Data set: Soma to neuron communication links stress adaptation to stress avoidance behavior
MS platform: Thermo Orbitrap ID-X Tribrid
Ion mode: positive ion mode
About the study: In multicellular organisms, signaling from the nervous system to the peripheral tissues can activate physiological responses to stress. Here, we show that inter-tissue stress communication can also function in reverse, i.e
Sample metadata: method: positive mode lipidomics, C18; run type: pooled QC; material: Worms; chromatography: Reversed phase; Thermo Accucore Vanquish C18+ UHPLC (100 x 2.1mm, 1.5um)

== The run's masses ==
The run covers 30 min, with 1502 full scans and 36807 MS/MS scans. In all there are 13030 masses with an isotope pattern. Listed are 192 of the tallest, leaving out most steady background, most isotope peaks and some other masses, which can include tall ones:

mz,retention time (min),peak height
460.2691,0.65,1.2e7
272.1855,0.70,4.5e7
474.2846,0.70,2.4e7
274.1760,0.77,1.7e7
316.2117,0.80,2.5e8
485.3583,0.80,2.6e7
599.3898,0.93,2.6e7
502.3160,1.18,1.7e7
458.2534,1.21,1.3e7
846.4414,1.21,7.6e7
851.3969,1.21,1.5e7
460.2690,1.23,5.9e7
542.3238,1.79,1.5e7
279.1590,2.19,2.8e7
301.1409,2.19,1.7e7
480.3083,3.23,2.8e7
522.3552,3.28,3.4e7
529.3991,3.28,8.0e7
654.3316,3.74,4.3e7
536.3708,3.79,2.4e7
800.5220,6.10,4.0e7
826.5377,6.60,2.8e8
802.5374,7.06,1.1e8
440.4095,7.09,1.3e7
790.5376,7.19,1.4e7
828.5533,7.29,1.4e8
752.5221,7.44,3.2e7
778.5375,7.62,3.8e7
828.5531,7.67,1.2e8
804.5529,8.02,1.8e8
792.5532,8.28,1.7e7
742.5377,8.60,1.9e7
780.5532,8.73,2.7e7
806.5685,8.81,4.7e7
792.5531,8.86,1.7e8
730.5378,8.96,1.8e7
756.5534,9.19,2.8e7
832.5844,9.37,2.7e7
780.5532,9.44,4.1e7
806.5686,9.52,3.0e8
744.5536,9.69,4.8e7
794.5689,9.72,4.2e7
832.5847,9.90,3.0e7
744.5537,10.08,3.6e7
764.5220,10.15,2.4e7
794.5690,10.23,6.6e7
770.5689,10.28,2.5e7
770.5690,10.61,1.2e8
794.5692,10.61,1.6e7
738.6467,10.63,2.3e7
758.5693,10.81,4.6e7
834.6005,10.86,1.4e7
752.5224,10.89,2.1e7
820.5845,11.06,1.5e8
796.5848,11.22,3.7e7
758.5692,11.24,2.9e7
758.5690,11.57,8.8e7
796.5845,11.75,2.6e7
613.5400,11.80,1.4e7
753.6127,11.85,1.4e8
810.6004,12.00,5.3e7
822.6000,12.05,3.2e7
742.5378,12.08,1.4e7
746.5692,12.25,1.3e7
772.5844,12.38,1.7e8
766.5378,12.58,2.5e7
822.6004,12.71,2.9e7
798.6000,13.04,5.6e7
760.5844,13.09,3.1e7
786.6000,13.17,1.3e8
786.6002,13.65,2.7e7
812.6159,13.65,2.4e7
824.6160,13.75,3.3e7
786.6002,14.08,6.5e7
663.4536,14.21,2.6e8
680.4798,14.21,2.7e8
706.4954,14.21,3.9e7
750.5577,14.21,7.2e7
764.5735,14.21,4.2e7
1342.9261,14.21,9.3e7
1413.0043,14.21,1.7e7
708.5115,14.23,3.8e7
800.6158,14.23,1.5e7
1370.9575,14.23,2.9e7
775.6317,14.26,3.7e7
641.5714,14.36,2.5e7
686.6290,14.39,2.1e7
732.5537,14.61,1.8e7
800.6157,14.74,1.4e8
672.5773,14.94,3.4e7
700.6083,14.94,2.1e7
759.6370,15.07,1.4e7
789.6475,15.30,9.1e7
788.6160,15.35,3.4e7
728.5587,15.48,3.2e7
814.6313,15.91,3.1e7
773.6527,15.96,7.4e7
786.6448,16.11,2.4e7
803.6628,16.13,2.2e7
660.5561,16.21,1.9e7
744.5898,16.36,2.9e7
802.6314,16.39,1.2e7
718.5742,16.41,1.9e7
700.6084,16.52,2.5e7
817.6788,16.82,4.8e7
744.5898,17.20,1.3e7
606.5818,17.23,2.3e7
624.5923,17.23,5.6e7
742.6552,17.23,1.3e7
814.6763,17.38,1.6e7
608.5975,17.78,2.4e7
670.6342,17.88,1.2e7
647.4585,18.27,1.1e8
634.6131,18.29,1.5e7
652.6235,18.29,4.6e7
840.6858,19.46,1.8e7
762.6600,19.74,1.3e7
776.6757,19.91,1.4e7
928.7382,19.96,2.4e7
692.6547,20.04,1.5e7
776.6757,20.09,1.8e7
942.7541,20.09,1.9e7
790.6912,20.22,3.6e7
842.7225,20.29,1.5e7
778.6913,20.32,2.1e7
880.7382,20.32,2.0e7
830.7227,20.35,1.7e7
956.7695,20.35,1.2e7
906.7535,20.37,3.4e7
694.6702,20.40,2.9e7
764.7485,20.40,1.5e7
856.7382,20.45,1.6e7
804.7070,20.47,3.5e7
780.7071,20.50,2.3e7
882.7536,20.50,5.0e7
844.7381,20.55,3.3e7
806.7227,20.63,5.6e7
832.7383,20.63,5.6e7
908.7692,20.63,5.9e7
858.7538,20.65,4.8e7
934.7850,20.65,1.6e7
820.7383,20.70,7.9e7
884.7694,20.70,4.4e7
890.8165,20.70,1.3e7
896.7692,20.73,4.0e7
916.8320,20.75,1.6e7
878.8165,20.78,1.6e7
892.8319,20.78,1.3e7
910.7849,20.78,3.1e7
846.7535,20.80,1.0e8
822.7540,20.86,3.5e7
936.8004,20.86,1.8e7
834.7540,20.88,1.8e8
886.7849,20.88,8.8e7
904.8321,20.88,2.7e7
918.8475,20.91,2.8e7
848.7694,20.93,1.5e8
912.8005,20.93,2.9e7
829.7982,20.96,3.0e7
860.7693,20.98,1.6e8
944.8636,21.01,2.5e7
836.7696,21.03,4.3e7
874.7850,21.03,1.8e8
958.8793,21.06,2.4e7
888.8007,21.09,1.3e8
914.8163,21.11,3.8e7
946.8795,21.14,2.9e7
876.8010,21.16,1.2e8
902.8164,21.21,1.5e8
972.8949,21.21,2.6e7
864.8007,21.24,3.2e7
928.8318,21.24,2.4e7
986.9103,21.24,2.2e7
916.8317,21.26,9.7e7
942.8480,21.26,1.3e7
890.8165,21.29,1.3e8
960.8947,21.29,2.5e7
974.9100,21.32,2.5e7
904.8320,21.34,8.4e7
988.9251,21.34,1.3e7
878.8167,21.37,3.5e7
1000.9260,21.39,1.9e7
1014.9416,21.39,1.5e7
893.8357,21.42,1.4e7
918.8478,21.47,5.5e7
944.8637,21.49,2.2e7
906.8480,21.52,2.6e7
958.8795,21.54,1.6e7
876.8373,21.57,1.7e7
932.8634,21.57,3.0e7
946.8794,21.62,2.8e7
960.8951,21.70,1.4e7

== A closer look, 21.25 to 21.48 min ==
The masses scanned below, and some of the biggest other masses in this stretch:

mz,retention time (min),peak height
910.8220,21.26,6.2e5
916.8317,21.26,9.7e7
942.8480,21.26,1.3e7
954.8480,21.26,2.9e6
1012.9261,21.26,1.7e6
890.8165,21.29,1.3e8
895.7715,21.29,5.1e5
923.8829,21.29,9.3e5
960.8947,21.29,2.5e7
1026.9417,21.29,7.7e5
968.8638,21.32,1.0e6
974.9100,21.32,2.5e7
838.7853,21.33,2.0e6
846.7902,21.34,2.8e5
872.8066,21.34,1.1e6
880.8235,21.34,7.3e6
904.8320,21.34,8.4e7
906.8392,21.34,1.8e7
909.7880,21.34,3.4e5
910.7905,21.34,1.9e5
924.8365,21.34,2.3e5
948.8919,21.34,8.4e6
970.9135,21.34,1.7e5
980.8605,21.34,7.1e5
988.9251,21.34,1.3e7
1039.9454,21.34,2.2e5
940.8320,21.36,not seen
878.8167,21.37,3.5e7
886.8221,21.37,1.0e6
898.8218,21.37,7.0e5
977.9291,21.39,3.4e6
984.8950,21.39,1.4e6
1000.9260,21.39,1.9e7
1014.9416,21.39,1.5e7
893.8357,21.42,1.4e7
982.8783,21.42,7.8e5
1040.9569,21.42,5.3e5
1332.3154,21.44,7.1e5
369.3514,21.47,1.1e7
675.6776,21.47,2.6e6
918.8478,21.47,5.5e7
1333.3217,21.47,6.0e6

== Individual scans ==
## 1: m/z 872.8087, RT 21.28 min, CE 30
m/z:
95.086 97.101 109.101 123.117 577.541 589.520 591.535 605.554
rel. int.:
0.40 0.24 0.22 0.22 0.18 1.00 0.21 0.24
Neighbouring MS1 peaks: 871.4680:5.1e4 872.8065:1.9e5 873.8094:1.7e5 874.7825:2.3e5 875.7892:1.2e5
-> Composition C56H106NO5+; not identified further. This scan alone may not settle the call.
Peak assignments:
- 95.086: C7H11+
- 97.101: C7H13+
- 109.101: C8H13+
- 123.117: C9H15+
- 591.535: C38H71O4+

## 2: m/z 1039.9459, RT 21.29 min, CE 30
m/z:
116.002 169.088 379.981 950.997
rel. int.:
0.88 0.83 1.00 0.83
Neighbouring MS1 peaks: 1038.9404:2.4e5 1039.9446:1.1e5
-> Best ion formula, uncertain: C67H124NO6+. What was isolated is the M+1 isotope of that ion.

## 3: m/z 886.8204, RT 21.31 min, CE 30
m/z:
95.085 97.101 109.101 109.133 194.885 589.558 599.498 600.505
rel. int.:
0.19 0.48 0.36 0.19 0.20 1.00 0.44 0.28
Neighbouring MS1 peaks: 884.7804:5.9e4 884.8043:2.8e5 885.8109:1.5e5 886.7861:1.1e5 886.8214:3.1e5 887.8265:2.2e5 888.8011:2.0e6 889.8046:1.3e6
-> Best ion formula, uncertain: C57H108NO5+. This scan alone may not settle the call.

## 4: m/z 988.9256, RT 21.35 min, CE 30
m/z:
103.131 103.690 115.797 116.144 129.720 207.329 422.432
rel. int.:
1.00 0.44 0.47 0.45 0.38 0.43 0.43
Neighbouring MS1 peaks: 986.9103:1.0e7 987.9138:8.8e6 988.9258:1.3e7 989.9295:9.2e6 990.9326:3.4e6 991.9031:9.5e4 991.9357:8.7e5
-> Best ion formula, uncertain: C63H122NO6+. Much of the strong signal is not assigned to this ion.

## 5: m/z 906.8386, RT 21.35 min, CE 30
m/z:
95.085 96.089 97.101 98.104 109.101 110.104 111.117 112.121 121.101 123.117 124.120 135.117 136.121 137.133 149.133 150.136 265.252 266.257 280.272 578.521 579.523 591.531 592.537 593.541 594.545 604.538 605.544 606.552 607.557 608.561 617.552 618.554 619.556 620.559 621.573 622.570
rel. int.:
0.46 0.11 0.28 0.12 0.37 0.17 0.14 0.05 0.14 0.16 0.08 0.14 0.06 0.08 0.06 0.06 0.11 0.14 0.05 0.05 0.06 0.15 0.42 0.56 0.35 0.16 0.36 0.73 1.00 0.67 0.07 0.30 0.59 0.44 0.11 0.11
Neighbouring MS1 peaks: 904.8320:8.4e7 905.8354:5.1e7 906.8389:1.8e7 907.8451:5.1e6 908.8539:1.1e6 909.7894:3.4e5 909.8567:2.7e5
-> Best ion formula, uncertain: C57H110NO6+. What was isolated is the M+2 isotope of that ion.

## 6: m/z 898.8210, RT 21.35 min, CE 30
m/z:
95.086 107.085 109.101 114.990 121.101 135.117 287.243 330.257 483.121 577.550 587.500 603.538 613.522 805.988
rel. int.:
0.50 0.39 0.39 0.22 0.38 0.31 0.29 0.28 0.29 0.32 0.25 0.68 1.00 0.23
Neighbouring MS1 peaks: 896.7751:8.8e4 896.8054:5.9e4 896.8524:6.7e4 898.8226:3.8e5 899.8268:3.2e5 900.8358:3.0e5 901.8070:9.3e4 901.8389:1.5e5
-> Small ions: 135.117 C10H15+, 109.101 C8H13+, 107.085 C8H11+, 95.086 C7H11+. No confident formula. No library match.

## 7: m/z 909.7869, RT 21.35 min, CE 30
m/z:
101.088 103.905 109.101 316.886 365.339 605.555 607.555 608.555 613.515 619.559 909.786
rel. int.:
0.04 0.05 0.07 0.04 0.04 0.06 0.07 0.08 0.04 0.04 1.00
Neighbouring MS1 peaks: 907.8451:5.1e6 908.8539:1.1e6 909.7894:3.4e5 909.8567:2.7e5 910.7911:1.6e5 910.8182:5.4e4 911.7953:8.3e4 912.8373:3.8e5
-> Best ion formula, uncertain: C57H106NaO6+. This scan alone may not settle the call.

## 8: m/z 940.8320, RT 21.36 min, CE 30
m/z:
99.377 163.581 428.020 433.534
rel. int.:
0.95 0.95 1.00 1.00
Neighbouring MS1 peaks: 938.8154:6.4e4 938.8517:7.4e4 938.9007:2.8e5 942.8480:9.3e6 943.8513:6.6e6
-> Best ion formula, uncertain: C60H110NO6+. This scan alone may not settle the call. Much of the strong signal is not assigned to this ion.

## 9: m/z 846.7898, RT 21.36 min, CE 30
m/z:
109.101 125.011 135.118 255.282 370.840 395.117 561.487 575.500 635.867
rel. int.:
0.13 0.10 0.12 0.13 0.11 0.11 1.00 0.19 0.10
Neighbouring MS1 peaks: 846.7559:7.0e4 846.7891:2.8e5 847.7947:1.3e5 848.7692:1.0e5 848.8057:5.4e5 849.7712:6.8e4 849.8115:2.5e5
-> Best ion formula, uncertain: C54H104NO5+.
Peak assignments:
- 109.101: C8H13+
- 561.487: C36H65O4+

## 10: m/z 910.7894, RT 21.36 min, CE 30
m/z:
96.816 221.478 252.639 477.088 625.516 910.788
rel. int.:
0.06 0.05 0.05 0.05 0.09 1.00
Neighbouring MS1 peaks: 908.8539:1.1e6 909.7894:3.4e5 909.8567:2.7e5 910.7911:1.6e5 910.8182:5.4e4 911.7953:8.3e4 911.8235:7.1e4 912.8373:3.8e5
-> Best ion formula, uncertain: C57H106NaO6+. What was isolated is the M+1 isotope of that ion.

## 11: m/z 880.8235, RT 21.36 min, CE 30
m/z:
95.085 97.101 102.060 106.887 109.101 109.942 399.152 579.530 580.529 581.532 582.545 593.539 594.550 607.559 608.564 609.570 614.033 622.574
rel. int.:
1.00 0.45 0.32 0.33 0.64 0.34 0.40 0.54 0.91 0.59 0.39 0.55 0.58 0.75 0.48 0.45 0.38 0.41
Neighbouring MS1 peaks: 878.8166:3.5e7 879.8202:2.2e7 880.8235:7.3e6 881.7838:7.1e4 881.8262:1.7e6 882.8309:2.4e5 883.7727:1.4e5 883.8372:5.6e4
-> Best ion formula, uncertain: C55H108NO6+. What was isolated is the M+2 isotope of that ion.

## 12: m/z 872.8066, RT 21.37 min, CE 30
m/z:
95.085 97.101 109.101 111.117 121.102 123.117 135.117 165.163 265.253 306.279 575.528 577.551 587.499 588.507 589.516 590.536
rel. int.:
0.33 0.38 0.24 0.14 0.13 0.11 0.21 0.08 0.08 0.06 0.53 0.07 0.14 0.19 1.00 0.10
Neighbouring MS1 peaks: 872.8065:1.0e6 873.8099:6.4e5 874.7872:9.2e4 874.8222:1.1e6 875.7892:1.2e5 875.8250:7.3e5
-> Composition C56H106NO5+; not identified further.
Peak assignments:
- 95.085: C7H11+
- 97.101: C7H13+
- 109.101: C8H13+
- 111.117: C8H15+
- 121.102: C9H13+
- 123.117: C9H15+
- 135.117: C10H15+
- 165.163: C12H21+
- 265.253: C18H33O+
- 306.279: C20H36NO+
- 575.528: C37H69NO3+•

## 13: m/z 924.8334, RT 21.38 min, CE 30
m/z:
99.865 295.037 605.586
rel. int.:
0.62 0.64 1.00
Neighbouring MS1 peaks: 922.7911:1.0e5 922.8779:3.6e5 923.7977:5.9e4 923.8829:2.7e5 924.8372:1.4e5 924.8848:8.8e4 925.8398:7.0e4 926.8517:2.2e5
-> Best ion formula, uncertain: C58H111NNaO5+. Another ion of the same compound would help confirm this.

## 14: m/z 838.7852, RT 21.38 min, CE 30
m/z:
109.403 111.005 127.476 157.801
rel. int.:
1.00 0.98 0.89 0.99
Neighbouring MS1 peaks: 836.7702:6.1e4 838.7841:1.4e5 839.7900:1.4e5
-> Best ion formula, uncertain: C52H104NO6+. This scan alone may not settle the call. Much of the strong signal is not assigned to this ion.

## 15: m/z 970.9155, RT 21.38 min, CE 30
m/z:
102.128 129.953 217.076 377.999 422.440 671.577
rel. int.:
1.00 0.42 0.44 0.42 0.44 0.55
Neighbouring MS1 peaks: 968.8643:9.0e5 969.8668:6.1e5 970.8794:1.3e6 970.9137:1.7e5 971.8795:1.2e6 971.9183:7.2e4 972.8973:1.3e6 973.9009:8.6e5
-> Best ion formula, uncertain: C63H120NO5+. Much of the strong signal is not assigned to this ion. The spectrum may be mixed.

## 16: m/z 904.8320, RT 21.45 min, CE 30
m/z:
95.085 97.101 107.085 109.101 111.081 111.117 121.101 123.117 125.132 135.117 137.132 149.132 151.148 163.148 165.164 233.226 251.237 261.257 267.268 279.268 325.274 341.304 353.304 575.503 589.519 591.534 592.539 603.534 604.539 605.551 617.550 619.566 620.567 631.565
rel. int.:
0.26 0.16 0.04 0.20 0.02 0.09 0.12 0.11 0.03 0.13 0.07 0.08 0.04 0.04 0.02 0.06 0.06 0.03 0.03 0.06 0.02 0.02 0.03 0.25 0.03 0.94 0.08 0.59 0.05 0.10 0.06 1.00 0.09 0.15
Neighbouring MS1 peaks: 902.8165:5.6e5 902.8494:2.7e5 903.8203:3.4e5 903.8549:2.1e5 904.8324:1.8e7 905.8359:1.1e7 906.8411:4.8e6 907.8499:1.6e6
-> [M+NH4]+ of TG 54:2, C57H106O6 (rule-based lipid annotation). Only the total of carbons and double bonds is known.
Peak assignments:
- 95.085: C7H11+
- 97.101: C7H13+
- 107.085: C8H11+
- 109.101: C8H13+
- 111.117: C8H15+
- 121.101: C9H13+
- 123.117: C9H15+
- 135.117: C10H15+
- 137.132: C10H17+
- 149.132: C11H17+
- 151.148: C11H19+
- 233.226: C17H29+
- 251.237: C17H31O+
- 279.268: C19H35O+
- 575.503: C37H67O4+
- 591.534: C38H71O4+
- 603.534: C39H71O4+
- 605.551: C39H73O4+
- 617.550: C40H73O4+
- 619.566: C40H75O4+
- 631.565: C41H75O4+

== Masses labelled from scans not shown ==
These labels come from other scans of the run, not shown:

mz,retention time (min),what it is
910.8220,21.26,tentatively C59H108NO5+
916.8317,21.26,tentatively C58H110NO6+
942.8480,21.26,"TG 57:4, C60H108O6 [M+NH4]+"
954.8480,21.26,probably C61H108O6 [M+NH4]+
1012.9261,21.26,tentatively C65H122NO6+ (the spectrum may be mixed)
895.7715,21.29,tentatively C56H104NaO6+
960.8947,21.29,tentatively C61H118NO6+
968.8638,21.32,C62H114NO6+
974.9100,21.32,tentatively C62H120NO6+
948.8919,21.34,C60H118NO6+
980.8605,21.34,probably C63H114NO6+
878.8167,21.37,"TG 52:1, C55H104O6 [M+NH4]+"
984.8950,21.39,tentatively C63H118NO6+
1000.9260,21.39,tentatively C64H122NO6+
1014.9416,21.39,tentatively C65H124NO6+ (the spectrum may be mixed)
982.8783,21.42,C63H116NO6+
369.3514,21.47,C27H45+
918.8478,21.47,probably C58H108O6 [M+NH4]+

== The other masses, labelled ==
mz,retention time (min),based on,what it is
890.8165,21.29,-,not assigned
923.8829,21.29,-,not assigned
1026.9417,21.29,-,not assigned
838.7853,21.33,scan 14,tentatively C52H104NO6+ (the spectrum may be mixed)
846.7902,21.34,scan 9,tentatively C54H104NO5+
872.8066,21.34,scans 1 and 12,probably C56H106NO5+
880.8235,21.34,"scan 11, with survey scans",probably an isotope peak of 878.8167
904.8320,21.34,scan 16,"TG 54:2, C57H106O6 [M+NH4]+"
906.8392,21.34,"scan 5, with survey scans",probably an isotope peak of 904.8320
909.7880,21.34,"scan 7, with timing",probably [M+Na]+ of the molecule that gives 904.8320 (TG 54:2)
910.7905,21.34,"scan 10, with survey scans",probably an isotope peak of 909.7880
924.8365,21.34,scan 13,tentatively C58H111NNaO5+
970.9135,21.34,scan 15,tentatively C63H120NO5+ (the spectrum may be mixed)
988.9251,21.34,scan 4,tentatively C63H122NO6+ (the spectrum may be mixed)
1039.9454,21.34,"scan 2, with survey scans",probably an isotope peak of 1038.9410
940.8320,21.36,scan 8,"tentatively C60H110NO6+ (the spectrum may be mixed) (not in the survey scan, so doubtful)"
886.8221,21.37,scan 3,tentatively C57H108NO5+
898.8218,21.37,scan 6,not assigned
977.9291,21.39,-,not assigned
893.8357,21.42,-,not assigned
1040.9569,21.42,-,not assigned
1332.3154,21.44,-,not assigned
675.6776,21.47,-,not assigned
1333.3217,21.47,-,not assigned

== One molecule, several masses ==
- At 21.34 min, 2 masses probably come from one molecule, TG 54:2 (C57H106O6): 904.8320 [M+NH4]+ and 909.7880 [M+Na]+.